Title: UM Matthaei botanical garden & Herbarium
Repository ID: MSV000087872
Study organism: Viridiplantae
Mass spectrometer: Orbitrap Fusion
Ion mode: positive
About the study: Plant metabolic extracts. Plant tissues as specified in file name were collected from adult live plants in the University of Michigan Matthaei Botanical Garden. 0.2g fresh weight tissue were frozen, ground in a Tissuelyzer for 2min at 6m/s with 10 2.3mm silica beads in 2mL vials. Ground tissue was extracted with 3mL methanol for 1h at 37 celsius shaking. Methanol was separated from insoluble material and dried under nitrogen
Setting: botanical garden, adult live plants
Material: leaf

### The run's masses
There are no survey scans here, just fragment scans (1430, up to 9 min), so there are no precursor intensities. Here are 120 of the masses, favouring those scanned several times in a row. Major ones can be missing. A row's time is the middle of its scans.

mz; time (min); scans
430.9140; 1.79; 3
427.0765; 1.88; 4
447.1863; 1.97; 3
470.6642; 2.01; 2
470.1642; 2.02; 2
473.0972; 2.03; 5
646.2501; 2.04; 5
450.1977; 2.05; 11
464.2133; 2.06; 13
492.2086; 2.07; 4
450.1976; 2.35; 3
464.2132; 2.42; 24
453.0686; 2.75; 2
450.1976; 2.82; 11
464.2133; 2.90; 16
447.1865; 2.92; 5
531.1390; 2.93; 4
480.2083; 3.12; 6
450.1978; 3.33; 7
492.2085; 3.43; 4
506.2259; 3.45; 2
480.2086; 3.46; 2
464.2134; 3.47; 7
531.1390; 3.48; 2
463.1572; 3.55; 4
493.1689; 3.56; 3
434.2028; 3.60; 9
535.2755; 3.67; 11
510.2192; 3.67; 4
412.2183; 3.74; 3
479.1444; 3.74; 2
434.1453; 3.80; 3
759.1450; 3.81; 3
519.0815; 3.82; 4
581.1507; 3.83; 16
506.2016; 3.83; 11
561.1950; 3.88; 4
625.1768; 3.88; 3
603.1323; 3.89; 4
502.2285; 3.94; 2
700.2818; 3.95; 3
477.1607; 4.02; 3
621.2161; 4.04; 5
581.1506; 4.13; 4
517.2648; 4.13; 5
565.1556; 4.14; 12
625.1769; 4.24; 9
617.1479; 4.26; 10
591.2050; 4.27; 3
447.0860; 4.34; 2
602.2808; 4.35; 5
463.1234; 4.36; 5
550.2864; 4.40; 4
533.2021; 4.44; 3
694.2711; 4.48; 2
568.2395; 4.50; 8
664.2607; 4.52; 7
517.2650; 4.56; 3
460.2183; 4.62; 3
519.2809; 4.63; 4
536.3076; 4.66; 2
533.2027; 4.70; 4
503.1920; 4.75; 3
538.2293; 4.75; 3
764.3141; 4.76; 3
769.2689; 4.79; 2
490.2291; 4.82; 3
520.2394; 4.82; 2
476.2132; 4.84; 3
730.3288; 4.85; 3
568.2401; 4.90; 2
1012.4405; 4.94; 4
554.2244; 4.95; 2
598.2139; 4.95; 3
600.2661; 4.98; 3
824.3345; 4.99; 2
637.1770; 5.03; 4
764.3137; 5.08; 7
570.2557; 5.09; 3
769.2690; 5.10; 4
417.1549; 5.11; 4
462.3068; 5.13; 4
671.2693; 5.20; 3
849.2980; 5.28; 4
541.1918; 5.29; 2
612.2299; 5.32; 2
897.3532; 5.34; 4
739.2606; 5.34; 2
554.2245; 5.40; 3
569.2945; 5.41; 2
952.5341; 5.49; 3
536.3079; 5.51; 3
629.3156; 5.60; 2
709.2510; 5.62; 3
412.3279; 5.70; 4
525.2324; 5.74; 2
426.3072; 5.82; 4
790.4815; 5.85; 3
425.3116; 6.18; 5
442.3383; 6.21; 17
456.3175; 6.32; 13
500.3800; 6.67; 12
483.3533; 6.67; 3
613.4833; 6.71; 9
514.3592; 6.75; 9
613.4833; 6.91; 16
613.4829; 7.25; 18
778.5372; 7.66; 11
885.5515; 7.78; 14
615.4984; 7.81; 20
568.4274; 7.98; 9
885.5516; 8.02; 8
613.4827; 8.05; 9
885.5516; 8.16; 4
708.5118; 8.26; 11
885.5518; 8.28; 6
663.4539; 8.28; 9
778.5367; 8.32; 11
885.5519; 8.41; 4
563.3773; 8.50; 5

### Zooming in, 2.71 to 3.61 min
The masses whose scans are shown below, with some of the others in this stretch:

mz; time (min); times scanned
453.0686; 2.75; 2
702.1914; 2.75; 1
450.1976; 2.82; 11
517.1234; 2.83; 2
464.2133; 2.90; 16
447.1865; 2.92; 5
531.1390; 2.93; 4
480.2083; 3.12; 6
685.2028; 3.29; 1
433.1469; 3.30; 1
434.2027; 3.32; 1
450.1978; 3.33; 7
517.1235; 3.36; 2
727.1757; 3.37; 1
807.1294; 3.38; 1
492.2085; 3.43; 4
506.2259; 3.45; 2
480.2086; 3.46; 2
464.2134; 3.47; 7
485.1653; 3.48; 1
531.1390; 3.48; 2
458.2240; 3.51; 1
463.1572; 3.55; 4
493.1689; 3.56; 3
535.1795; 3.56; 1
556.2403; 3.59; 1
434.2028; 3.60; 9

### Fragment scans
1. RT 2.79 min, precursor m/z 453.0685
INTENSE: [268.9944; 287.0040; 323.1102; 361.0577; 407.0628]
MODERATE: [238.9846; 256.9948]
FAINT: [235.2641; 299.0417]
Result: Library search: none. Tentative formulas, best first: C14H24NaO11P2+, score 0.18. Precursor loses CH2O2 to 407.0628.

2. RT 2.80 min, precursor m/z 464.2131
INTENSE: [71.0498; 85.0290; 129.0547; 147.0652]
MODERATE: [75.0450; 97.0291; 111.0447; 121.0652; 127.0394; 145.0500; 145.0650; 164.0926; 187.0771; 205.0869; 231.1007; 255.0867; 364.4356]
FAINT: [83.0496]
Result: Likely formula C20H30O11 ([M+NH4]+, ion C20H34NO11+). Confidence 1.00. Likely class: Organooxygen compounds.
Peak formulas, by exact mass: 71.0498 = C4H7O+; 75.0450 = C3H7O2+; 83.0496 = C5H7O+; 85.0290 = C4H5O2+; 97.0291 = C5H5O2+; 111.0447 = C6H7O2+; 121.0652 = C8H9O+; 127.0394 = C6H7O3+; 129.0547 = C6H9O3+; 145.0500 = C6H9O4+; 145.0650 = C10H9O+; 147.0652 = C6H11O4+; 164.0926 = C6H14NO4+; 205.0869 = C12H13O3+; 231.1007 = C14H15O3+; 255.0867 = C12H15O6+
Ranked candidates for C20H30O11 [M+NH4]+: crosatoside B, CC1OC(OC2C(OCCc3ccc(O)cc3)OC(CO)C(O)C2O)C(O)C(O)C1O, p=0.08; CC1OC(OCC2OC(Oc3ccc(CCO)cc3)C(O)C(O)C2O)C(O)C(O)C1O, p=0.07; CC1OC(OCC2OC(OCCc3ccc(O)cc3)C(O)C(O)C2O)C(O)C(O)C1O, p=0.05; not listed, p=0.80

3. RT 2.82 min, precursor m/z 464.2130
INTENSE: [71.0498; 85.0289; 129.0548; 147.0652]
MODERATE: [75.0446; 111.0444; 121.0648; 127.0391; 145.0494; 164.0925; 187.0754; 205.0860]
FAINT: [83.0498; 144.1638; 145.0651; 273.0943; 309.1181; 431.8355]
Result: Likely formula C20H30O11 ([M+NH4]+, ion C20H34NO11+). Confidence 1.00. Likely class: Organooxygen compounds.
Peak formulas, by exact mass: 71.0498 = C4H7O+; 75.0446 = C3H7O2+; 83.0498 = C5H7O+; 85.0289 = C4H5O2+; 111.0444 = C6H7O2+; 121.0648 = C8H9O+; 127.0391 = C6H7O3+; 129.0548 = C6H9O3+; 145.0494 = C6H9O4+; 145.0651 = C10H9O+; 147.0652 = C6H11O4+; 164.0925 = C6H14NO4+; 187.0754 = C12H11O2+; 205.0860 = C12H13O3+; 309.1181 = C12H21O9+ (C8H13NO2 lost)
Ranked candidates for C20H30O11 [M+NH4]+: crosatoside B, CC1OC(OC2C(OCCc3ccc(O)cc3)OC(CO)C(O)C2O)C(O)C(O)C1O, p=0.08; CC1OC(OCC2OC(Oc3ccc(CCO)cc3)C(O)C(O)C2O)C(O)C(O)C1O, p=0.07; CC1OC(OCC2OC(OCCc3ccc(O)cc3)C(O)C(O)C2O)C(O)C(O)C1O, p=0.05; not listed, p=0.80

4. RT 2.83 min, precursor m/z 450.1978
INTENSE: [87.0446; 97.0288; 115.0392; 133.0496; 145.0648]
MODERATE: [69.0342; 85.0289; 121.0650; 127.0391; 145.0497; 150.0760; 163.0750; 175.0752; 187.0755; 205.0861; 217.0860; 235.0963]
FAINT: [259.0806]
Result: osmanthuside H, OCC1(O)COC(OCC2OC(OCCc3ccc(O)cc3)C(O)C(O)C2O)C1O or a close isomer (C19H28O11, [M+NH4]+). Confidence 0.92. Likely class: Phenols.
Peak formulas, by exact mass: 69.0342 = C4H5O+; 85.0289 = C4H5O2+; 87.0446 = C4H7O2+; 97.0288 = C5H5O2+; 115.0392 = C5H7O3+; 121.0650 = C8H9O+; 127.0391 = C6H7O3+; 133.0496 = C5H9O4+; 145.0497 = C6H9O4+; 145.0648 = C10H9O+; 150.0760 = C5H12NO4+; 163.0750 = C10H11O2+; 175.0752 = C11H11O2+; 187.0755 = C12H11O2+; 205.0861 = C12H13O3+; 217.0860 = C13H13O3+; 235.0963 = C13H15O4+; 259.0806 = C11H15O7+ (C8H17NO4 lost)

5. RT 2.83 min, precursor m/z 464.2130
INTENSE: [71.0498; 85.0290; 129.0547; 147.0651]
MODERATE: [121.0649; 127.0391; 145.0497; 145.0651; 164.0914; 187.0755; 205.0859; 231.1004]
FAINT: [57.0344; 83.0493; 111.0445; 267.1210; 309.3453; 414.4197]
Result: Likely formula C20H30O11 ([M+NH4]+, ion C20H34NO11+). Confidence 0.99. Likely class: Organooxygen compounds.
Peak formulas, by exact mass: 71.0498 = C4H7O+; 85.0290 = C4H5O2+; 121.0649 = C8H9O+; 127.0391 = C6H7O3+; 129.0547 = C6H9O3+; 145.0497 = C6H9O4+; 145.0651 = C10H9O+; 147.0651 = C6H11O4+; 164.0914 = C6H14NO4+; 187.0755 = C12H11O2+; 205.0859 = C12H13O3+
Ranked candidates for C20H30O11 [M+NH4]+: crosatoside B, CC1OC(OC2C(OCCc3ccc(O)cc3)OC(CO)C(O)C2O)C(O)C(O)C1O, p=0.08; CC1OC(OCC2OC(Oc3ccc(CCO)cc3)C(O)C(O)C2O)C(O)C(O)C1O, p=0.07; CC1OC(OCC2OC(OCCc3ccc(O)cc3)C(O)C(O)C2O)C(O)C(O)C1O, p=0.05; not listed, p=0.80

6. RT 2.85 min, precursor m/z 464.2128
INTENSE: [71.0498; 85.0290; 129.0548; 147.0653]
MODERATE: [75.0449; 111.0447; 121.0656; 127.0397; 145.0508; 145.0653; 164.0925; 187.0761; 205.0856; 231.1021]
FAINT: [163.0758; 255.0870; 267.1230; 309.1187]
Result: Likely formula C20H30O11 ([M+NH4]+, ion C20H34NO11+). Confidence 1.00. Likely class: Organooxygen compounds.
Peak formulas, by exact mass: 71.0498 = C4H7O+; 75.0449 = C3H7O2+; 85.0290 = C4H5O2+; 111.0447 = C6H7O2+; 121.0656 = C8H9O+; 127.0397 = C6H7O3+; 129.0548 = C6H9O3+; 145.0653 = C10H9O+; 147.0653 = C6H11O4+; 163.0758 = C10H11O2+; 164.0925 = C6H14NO4+; 187.0761 = C12H11O2+; 205.0856 = C12H13O3+; 231.1021 = C14H15O3+; 255.0870 = C12H15O6+; 267.1230 = C14H19O5+ (C6H15NO6 lost); 309.1187 = C12H21O9+ (C8H13NO2 lost)
Ranked candidates for C20H30O11 [M+NH4]+: crosatoside B, CC1OC(OC2C(OCCc3ccc(O)cc3)OC(CO)C(O)C2O)C(O)C(O)C1O, p=0.08; CC1OC(OCC2OC(Oc3ccc(CCO)cc3)C(O)C(O)C2O)C(O)C(O)C1O, p=0.07; CC1OC(OCC2OC(OCCc3ccc(O)cc3)C(O)C(O)C2O)C(O)C(O)C1O, p=0.05; not listed, p=0.80

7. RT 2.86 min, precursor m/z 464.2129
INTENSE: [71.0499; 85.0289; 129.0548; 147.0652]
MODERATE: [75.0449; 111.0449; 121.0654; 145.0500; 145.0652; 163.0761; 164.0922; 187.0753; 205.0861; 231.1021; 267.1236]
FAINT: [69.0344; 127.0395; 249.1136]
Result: Likely formula C20H30O11 ([M+NH4]+, ion C20H34NO11+). Confidence 0.99. Likely class: Organooxygen compounds.
Peak formulas, by exact mass: 69.0344 = C4H5O+; 71.0499 = C4H7O+; 75.0449 = C3H7O2+; 85.0289 = C4H5O2+; 111.0449 = C6H7O2+; 121.0654 = C8H9O+; 127.0395 = C6H7O3+; 129.0548 = C6H9O3+; 145.0500 = C6H9O4+; 145.0652 = C10H9O+; 147.0652 = C6H11O4+; 163.0761 = C10H11O2+; 164.0922 = C6H14NO4+; 187.0753 = C12H11O2+; 205.0861 = C12H13O3+; 231.1021 = C14H15O3+; 267.1236 = C14H19O5+ (C6H15NO6 lost)
Ranked candidates for C20H30O11 [M+NH4]+: crosatoside B, CC1OC(OC2C(OCCc3ccc(O)cc3)OC(CO)C(O)C2O)C(O)C(O)C1O, p=0.08; CC1OC(OCC2OC(Oc3ccc(CCO)cc3)C(O)C(O)C2O)C(O)C(O)C1O, p=0.07; CC1OC(OCC2OC(OCCc3ccc(O)cc3)C(O)C(O)C2O)C(O)C(O)C1O, p=0.05; not listed, p=0.80

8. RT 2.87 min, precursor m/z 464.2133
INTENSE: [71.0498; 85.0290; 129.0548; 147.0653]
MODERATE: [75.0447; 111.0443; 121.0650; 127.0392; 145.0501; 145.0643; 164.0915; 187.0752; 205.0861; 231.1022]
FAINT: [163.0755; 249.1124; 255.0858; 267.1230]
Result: Likely formula C20H30O11 ([M+NH4]+, ion C20H34NO11+). Confidence 0.99. Likely class: Organooxygen compounds.
Peak formulas, by exact mass: 71.0498 = C4H7O+; 75.0447 = C3H7O2+; 85.0290 = C4H5O2+; 111.0443 = C6H7O2+; 121.0650 = C8H9O+; 127.0392 = C6H7O3+; 129.0548 = C6H9O3+; 145.0501 = C6H9O4+; 145.0643 = C10H9O+; 147.0653 = C6H11O4+; 163.0755 = C10H11O2+; 164.0915 = C6H14NO4+; 187.0752 = C12H11O2+; 205.0861 = C12H13O3+; 231.1022 = C14H15O3+; 249.1124 = C14H17O4+; 255.0858 = C12H15O6+; 267.1230 = C14H19O5+ (C6H15NO6 lost)
Ranked candidates for C20H30O11 [M+NH4]+: crosatoside B, CC1OC(OC2C(OCCc3ccc(O)cc3)OC(CO)C(O)C2O)C(O)C(O)C1O, p=0.08; CC1OC(OCC2OC(Oc3ccc(CCO)cc3)C(O)C(O)C2O)C(O)C(O)C1O, p=0.07; CC1OC(OCC2OC(OCCc3ccc(O)cc3)C(O)C(O)C2O)C(O)C(O)C1O, p=0.05; not listed, p=0.80

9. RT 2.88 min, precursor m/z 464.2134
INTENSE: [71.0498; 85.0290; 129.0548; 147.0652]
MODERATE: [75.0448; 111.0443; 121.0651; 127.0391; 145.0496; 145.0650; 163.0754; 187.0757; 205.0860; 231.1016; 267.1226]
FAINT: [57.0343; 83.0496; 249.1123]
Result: Likely formula C20H30O11 ([M+NH4]+, ion C20H34NO11+). Confidence 0.99. Likely class: Organooxygen compounds.
Peak formulas, by exact mass: 57.0343 = C3H5O+; 71.0498 = C4H7O+; 75.0448 = C3H7O2+; 83.0496 = C5H7O+; 85.0290 = C4H5O2+; 111.0443 = C6H7O2+; 121.0651 = C8H9O+; 127.0391 = C6H7O3+; 129.0548 = C6H9O3+; 145.0496 = C6H9O4+; 145.0650 = C10H9O+; 147.0652 = C6H11O4+; 163.0754 = C10H11O2+; 187.0757 = C12H11O2+; 205.0860 = C12H13O3+; 231.1016 = C14H15O3+; 249.1123 = C14H17O4+; 267.1226 = C14H19O5+ (C6H15NO6 lost)
Ranked candidates for C20H30O11 [M+NH4]+: crosatoside B, CC1OC(OC2C(OCCc3ccc(O)cc3)OC(CO)C(O)C2O)C(O)C(O)C1O, p=0.08; CC1OC(OCC2OC(Oc3ccc(CCO)cc3)C(O)C(O)C2O)C(O)C(O)C1O, p=0.07; CC1OC(OCC2OC(OCCc3ccc(O)cc3)C(O)C(O)C2O)C(O)C(O)C1O, p=0.05; not listed, p=0.80

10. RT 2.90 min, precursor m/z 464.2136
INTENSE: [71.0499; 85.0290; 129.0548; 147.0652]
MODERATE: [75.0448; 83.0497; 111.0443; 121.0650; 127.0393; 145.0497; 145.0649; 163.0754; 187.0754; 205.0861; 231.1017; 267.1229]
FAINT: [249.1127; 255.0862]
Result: Likely formula C20H30O11 ([M+NH4]+, ion C20H34NO11+). Confidence 0.99. Likely class: Organooxygen compounds.
Peak formulas, by exact mass: 71.0499 = C4H7O+; 75.0448 = C3H7O2+; 83.0497 = C5H7O+; 85.0290 = C4H5O2+; 111.0443 = C6H7O2+; 121.0650 = C8H9O+; 127.0393 = C6H7O3+; 129.0548 = C6H9O3+; 145.0497 = C6H9O4+; 145.0649 = C10H9O+; 147.0652 = C6H11O4+; 163.0754 = C10H11O2+; 187.0754 = C12H11O2+; 205.0861 = C12H13O3+; 231.1017 = C14H15O3+; 249.1127 = C14H17O4+; 255.0862 = C12H15O6+; 267.1229 = C14H19O5+ (C6H15NO6 lost)
Ranked candidates for C20H30O11 [M+NH4]+: crosatoside B, CC1OC(OC2C(OCCc3ccc(O)cc3)OC(CO)C(O)C2O)C(O)C(O)C1O, p=0.08; CC1OC(OCC2OC(Oc3ccc(CCO)cc3)C(O)C(O)C2O)C(O)C(O)C1O, p=0.07; CC1OC(OCC2OC(OCCc3ccc(O)cc3)C(O)C(O)C2O)C(O)C(O)C1O, p=0.05; not listed, p=0.80

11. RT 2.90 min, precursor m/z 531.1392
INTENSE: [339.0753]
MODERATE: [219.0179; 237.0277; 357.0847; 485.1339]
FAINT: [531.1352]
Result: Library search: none. No confident formula. Precursor loses CH2O2 to 485.1339.

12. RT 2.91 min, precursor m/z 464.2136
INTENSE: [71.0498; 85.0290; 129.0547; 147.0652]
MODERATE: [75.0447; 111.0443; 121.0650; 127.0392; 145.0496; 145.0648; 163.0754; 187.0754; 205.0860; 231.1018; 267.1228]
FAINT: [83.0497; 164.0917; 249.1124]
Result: Likely formula C20H30O11 ([M+NH4]+, ion C20H34NO11+). Confidence 0.99. Likely class: Organooxygen compounds.
Peak formulas, by exact mass: 71.0498 = C4H7O+; 75.0447 = C3H7O2+; 83.0497 = C5H7O+; 85.0290 = C4H5O2+; 111.0443 = C6H7O2+; 121.0650 = C8H9O+; 127.0392 = C6H7O3+; 129.0547 = C6H9O3+; 145.0496 = C6H9O4+; 145.0648 = C10H9O+; 147.0652 = C6H11O4+; 163.0754 = C10H11O2+; 164.0917 = C6H14NO4+; 187.0754 = C12H11O2+; 205.0860 = C12H13O3+; 231.1018 = C14H15O3+; 249.1124 = C14H17O4+; 267.1228 = C14H19O5+ (C6H15NO6 lost)
Ranked candidates for C20H30O11 [M+NH4]+: crosatoside B, CC1OC(OC2C(OCCc3ccc(O)cc3)OC(CO)C(O)C2O)C(O)C(O)C1O, p=0.08; CC1OC(OCC2OC(Oc3ccc(CCO)cc3)C(O)C(O)C2O)C(O)C(O)C1O, p=0.07; CC1OC(OCC2OC(OCCc3ccc(O)cc3)C(O)C(O)C2O)C(O)C(O)C1O, p=0.05; not listed, p=0.80

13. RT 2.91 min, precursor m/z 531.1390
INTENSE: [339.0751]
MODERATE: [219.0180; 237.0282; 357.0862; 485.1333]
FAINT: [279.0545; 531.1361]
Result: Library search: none. No confident formula. Precursor loses CH2O2 to 485.1333.

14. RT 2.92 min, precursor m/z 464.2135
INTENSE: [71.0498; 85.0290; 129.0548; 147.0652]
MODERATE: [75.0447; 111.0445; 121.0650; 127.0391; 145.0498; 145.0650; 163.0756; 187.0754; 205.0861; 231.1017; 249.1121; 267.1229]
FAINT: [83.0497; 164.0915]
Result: Likely formula C20H30O11 ([M+NH4]+, ion C20H34NO11+). Confidence 0.99. Likely class: Organooxygen compounds.
Peak formulas, by exact mass: 71.0498 = C4H7O+; 75.0447 = C3H7O2+; 83.0497 = C5H7O+; 85.0290 = C4H5O2+; 111.0445 = C6H7O2+; 121.0650 = C8H9O+; 127.0391 = C6H7O3+; 129.0548 = C6H9O3+; 145.0498 = C6H9O4+; 145.0650 = C10H9O+; 147.0652 = C6H11O4+; 163.0756 = C10H11O2+; 164.0915 = C6H14NO4+; 187.0754 = C12H11O2+; 205.0861 = C12H13O3+; 231.1017 = C14H15O3+; 249.1121 = C14H17O4+; 267.1229 = C14H19O5+ (C6H15NO6 lost)
Ranked candidates for C20H30O11 [M+NH4]+: crosatoside B, CC1OC(OC2C(OCCc3ccc(O)cc3)OC(CO)C(O)C2O)C(O)C(O)C1O, p=0.08; CC1OC(OCC2OC(Oc3ccc(CCO)cc3)C(O)C(O)C2O)C(O)C(O)C1O, p=0.07; CC1OC(OCC2OC(OCCc3ccc(O)cc3)C(O)C(O)C2O)C(O)C(O)C1O, p=0.05; not listed, p=0.80

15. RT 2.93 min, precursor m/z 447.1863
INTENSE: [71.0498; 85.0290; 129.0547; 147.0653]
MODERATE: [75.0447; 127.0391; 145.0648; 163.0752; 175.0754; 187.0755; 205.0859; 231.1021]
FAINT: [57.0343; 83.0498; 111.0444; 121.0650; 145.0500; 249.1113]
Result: Comes out with scan 2, and together they fit one molecule, C20H30O11, as [M+NH4]+ there and [M+H]+ here. That would make the ion C20H31O11+.
Peak formulas, by exact mass: 71.0498 = C4H7O+; 75.0447 = C3H7O2+; 83.0498 = C5H7O+; 85.0290 = C4H5O2+; 111.0444 = C6H7O2+; 121.0650 = C8H9O+; 127.0391 = C6H7O3+; 129.0547 = C6H9O3+; 145.0648 = C10H9O+; 147.0653 = C6H11O4+; 163.0752 = C10H11O2+; 175.0754 = C11H11O2+; 187.0755 = C12H11O2+; 205.0859 = C12H13O3+; 231.1021 = C14H15O3+; 249.1113 = C14H17O4+ (C6H14O7 lost)

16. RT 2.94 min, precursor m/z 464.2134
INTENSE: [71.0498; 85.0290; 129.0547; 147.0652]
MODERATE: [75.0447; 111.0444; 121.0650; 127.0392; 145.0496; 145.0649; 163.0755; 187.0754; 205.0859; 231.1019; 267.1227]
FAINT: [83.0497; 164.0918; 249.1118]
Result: Likely formula C20H30O11 ([M+NH4]+, ion C20H34NO11+). Confidence 0.99. Likely class: Organooxygen compounds.
Peak formulas, by exact mass: 71.0498 = C4H7O+; 75.0447 = C3H7O2+; 83.0497 = C5H7O+; 85.0290 = C4H5O2+; 111.0444 = C6H7O2+; 121.0650 = C8H9O+; 127.0392 = C6H7O3+; 129.0547 = C6H9O3+; 145.0496 = C6H9O4+; 145.0649 = C10H9O+; 147.0652 = C6H11O4+; 163.0755 = C10H11O2+; 187.0754 = C12H11O2+; 205.0859 = C12H13O3+; 231.1019 = C14H15O3+; 249.1118 = C14H17O4+; 267.1227 = C14H19O5+ (C6H15NO6 lost)
Ranked candidates for C20H30O11 [M+NH4]+: crosatoside B, CC1OC(OC2C(OCCc3ccc(O)cc3)OC(CO)C(O)C2O)C(O)C(O)C1O, p=0.08; CC1OC(OCC2OC(Oc3ccc(CCO)cc3)C(O)C(O)C2O)C(O)C(O)C1O, p=0.07; CC1OC(OCC2OC(OCCc3ccc(O)cc3)C(O)C(O)C2O)C(O)C(O)C1O, p=0.05; not listed, p=0.80

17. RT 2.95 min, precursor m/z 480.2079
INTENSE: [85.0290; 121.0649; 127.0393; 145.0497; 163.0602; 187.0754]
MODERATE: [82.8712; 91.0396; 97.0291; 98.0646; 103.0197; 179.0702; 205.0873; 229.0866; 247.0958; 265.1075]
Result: [M+NH4]+ of C20H30O12; a weak lead is OCC1OC(OCCc2ccc(OC3OC(CO)C(O)C(O)C3O)cc2)C(O)C(O)C1O or something close to it. Confidence 0.51.
Peak formulas, by exact mass: 85.0290 = C4H5O2+; 91.0396 = C3H7O3+; 97.0291 = C5H5O2+; 121.0649 = C8H9O+; 127.0393 = C6H7O3+; 145.0497 = C6H9O4+; 163.0602 = C6H11O5+; 179.0702 = C10H11O3+; 187.0754 = C12H11O2+; 229.0866 = C14H13O3+; 247.0958 = C14H15O4+

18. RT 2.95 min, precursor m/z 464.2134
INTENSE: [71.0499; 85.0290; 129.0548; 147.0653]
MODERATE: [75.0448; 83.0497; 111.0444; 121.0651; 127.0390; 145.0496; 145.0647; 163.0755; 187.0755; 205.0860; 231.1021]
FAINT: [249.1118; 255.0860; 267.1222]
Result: Likely formula C20H30O11 ([M+NH4]+, ion C20H34NO11+). Confidence 0.99. Likely class: Organooxygen compounds.
Peak formulas, by exact mass: 71.0499 = C4H7O+; 75.0448 = C3H7O2+; 83.0497 = C5H7O+; 85.0290 = C4H5O2+; 111.0444 = C6H7O2+; 121.0651 = C8H9O+; 127.0390 = C6H7O3+; 129.0548 = C6H9O3+; 145.0496 = C6H9O4+; 145.0647 = C10H9O+; 147.0653 = C6H11O4+; 163.0755 = C10H11O2+; 187.0755 = C12H11O2+; 205.0860 = C12H13O3+; 231.1021 = C14H15O3+; 249.1118 = C14H17O4+; 255.0860 = C12H15O6+; 267.1222 = C14H19O5+ (C6H15NO6 lost)
Ranked candidates for C20H30O11 [M+NH4]+: crosatoside B, CC1OC(OC2C(OCCc3ccc(O)cc3)OC(CO)C(O)C2O)C(O)C(O)C1O, p=0.08; CC1OC(OCC2OC(Oc3ccc(CCO)cc3)C(O)C(O)C2O)C(O)C(O)C1O, p=0.07; CC1OC(OCC2OC(OCCc3ccc(O)cc3)C(O)C(O)C2O)C(O)C(O)C1O, p=0.05; not listed, p=0.80

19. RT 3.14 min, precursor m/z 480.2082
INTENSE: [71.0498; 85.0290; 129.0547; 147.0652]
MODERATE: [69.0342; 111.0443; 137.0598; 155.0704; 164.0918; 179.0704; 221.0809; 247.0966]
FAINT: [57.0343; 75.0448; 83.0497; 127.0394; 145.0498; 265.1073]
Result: Likely formula C20H30O12 ([M+NH4]+, ion C20H34NO12+). Confidence 0.97. Likely class: Organooxygen compounds.
Peak formulas, by exact mass: 69.0342 = C4H5O+; 71.0498 = C4H7O+; 75.0448 = C3H7O2+; 85.0290 = C4H5O2+; 111.0443 = C6H7O2+; 127.0394 = C6H7O3+; 129.0547 = C6H9O3+; 137.0598 = C8H9O2+; 145.0498 = C6H9O4+; 147.0652 = C6H11O4+; 155.0704 = C8H11O3+; 164.0918 = C6H14NO4+; 179.0704 = C10H11O3+; 221.0809 = C12H13O4+; 247.0966 = C14H15O4+
Ranked candidates for C20H30O12 [M+NH4]+: COc1ccc(OC2OC(COC3OC(C)C(O)C(O)C3O)C(O)C(O)C2O)cc1OC, p=0.11; COc1ccc(OC2OC(CO)C(O)C(O)C2OC2OC(C)C(O)C(O)C2O)cc1OC (in silico), p=0.07; COc1ccc(OC2OC(COC3OC(C)C(O)C(O)C3O)C(O)C(O)C2O)c(OC)c1 (in silico), p=0.03; not listed, p=0.79

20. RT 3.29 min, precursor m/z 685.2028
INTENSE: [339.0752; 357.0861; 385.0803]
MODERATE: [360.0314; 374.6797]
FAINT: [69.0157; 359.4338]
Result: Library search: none. Tentative formulas, best first: C33H39ClNaO12+, score 0.25.

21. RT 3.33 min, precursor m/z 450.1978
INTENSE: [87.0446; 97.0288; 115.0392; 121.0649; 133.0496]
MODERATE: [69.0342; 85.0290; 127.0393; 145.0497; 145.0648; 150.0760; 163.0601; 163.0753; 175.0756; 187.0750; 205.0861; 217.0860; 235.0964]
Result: Composition C19H32NO11+; not identified further. Confidence 1.00. Likely class: Phenols.
Peak formulas, by exact mass: 69.0342 = C4H5O+; 85.0290 = C4H5O2+; 87.0446 = C4H7O2+; 97.0288 = C5H5O2+; 115.0392 = C5H7O3+; 121.0649 = C8H9O+; 127.0393 = C6H7O3+; 133.0496 = C5H9O4+; 145.0497 = C6H9O4+; 145.0648 = C10H9O+; 150.0760 = C5H12NO4+; 163.0601 = C6H11O5+; 163.0753 = C10H11O2+; 175.0756 = C11H11O2+; 187.0750 = C12H11O2+; 205.0861 = C12H13O3+; 217.0860 = C13H13O3+; 235.0964 = C13H15O4+

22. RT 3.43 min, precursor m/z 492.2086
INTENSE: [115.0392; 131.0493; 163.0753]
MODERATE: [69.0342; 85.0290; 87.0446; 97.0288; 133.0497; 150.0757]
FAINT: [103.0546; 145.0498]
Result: Likely formula C21H30O12 ([M+NH4]+, ion C21H34NO12+). Confidence 1.00.
Peak formulas, by exact mass: 69.0342 = C4H5O+; 85.0290 = C4H5O2+; 87.0446 = C4H7O2+; 97.0288 = C5H5O2+; 115.0392 = C5H7O3+; 131.0493 = C9H7O+; 133.0497 = C5H9O4+; 150.0757 = C5H12NO4+; 163.0753 = C10H11O2+
Ranked candidates for C21H30O12 [M+NH4]+: COc1cc(C=CCO)ccc1OC1OC(CO)C(O)C(OC2OCC(O)(CO)C2O)C1O, p=0.06; COc1cc(C=CCOC2OC(COC3OCC(O)(CO)C3O)C(O)C(O)C2O)ccc1O, p=0.04; COc1cc(C=CCO)ccc1OC1OC(COC2OCC(O)(CO)C2O)C(O)C(O)C1O, p=0.04; not listed, p=0.86

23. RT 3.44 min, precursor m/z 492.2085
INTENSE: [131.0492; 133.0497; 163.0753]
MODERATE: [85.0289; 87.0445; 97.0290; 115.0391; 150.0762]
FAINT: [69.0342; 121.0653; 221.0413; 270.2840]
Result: Likely formula C21H30O12 ([M+NH4]+, ion C21H34NO12+). Confidence 0.99.
Peak formulas, by exact mass: 69.0342 = C4H5O+; 85.0289 = C4H5O2+; 87.0445 = C4H7O2+; 97.0290 = C5H5O2+; 115.0391 = C5H7O3+; 131.0492 = C9H7O+; 133.0497 = C5H9O4+; 150.0762 = C5H12NO4+; 163.0753 = C10H11O2+
Ranked candidates for C21H30O12 [M+NH4]+: COc1cc(C=CCO)ccc1OC1OC(CO)C(O)C(OC2OCC(O)(CO)C2O)C1O, p=0.06; COc1cc(C=CCOC2OC(COC3OCC(O)(CO)C3O)C(O)C(O)C2O)ccc1O, p=0.04; COc1cc(C=CCO)ccc1OC1OC(COC2OCC(O)(CO)C2O)C(O)C(O)C1O, p=0.04; not listed, p=0.86

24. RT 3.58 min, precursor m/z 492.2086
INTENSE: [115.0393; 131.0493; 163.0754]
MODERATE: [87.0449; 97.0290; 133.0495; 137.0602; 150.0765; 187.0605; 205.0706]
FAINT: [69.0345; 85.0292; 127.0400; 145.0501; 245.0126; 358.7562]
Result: Likely formula C21H30O12 ([M+NH4]+, ion C21H34NO12+). Confidence 0.98.
Peak formulas, by exact mass: 69.0345 = C4H5O+; 85.0292 = C4H5O2+; 87.0449 = C4H7O2+; 97.0290 = C5H5O2+; 115.0393 = C5H7O3+; 127.0400 = C6H7O3+; 131.0493 = C9H7O+; 133.0495 = C5H9O4+; 137.0602 = C8H9O2+; 150.0765 = C5H12NO4+; 163.0754 = C10H11O2+; 187.0605 = C8H11O5+; 205.0706 = C8H13O6+
Ranked candidates for C21H30O12 [M+NH4]+: COc1cc(C=CCO)ccc1OC1OC(CO)C(O)C(OC2OCC(O)(CO)C2O)C1O, p=0.06; COc1cc(C=CCOC2OC(COC3OCC(O)(CO)C3O)C(O)C(O)C2O)ccc1O, p=0.04; COc1cc(C=CCO)ccc1OC1OC(COC2OCC(O)(CO)C2O)C(O)C(O)C1O, p=0.04; not listed, p=0.86

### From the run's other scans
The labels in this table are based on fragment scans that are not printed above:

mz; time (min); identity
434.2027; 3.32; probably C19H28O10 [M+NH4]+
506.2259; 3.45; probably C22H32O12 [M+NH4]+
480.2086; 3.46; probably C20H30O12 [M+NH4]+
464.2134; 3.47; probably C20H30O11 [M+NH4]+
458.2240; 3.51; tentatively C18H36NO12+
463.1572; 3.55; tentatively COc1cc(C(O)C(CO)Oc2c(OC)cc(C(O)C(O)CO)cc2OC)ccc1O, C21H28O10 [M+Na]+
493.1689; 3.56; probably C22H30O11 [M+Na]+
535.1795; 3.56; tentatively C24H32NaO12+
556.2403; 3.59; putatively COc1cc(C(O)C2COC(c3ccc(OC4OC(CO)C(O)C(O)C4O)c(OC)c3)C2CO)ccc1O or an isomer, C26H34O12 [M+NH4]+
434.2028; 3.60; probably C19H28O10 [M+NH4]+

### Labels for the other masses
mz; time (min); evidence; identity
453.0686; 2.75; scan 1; unknown
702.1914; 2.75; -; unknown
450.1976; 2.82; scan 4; osmanthuside H or an isomer, C19H28O11 [M+NH4]+
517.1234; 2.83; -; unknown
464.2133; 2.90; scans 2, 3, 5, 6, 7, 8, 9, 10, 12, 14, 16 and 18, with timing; probably [M+NH4]+ of the molecule that gives 447.1865 (C20H30O11)
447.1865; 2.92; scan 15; probably C20H30O11 [M+H]+
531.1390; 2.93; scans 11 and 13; unknown
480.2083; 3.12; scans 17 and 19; tentatively OCC1OC(OCCc2ccc(OC3OC(CO)C(O)C(O)C3O)cc2)C(O)C(O)C1O or an isomer, C20H30O12 [M+NH4]+
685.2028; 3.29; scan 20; unknown
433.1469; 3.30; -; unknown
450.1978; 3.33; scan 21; C19H32NO11+
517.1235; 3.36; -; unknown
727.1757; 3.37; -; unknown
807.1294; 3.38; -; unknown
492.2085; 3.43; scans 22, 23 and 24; probably C21H30O12 [M+NH4]+
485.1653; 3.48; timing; probably [M+Na]+ of the molecule that gives 480.2086 (C20H30O12)
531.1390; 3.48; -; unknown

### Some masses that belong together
- At 2.92 min, 2 masses probably come from one molecule, C20H30O11: 447.1865 [M+H]+ and 464.2133 [M+NH4]+.
- At 3.46 min, 2 masses probably come from one molecule, C20H30O12: 480.2086 [M+NH4]+ and 485.1653 [M+Na]+.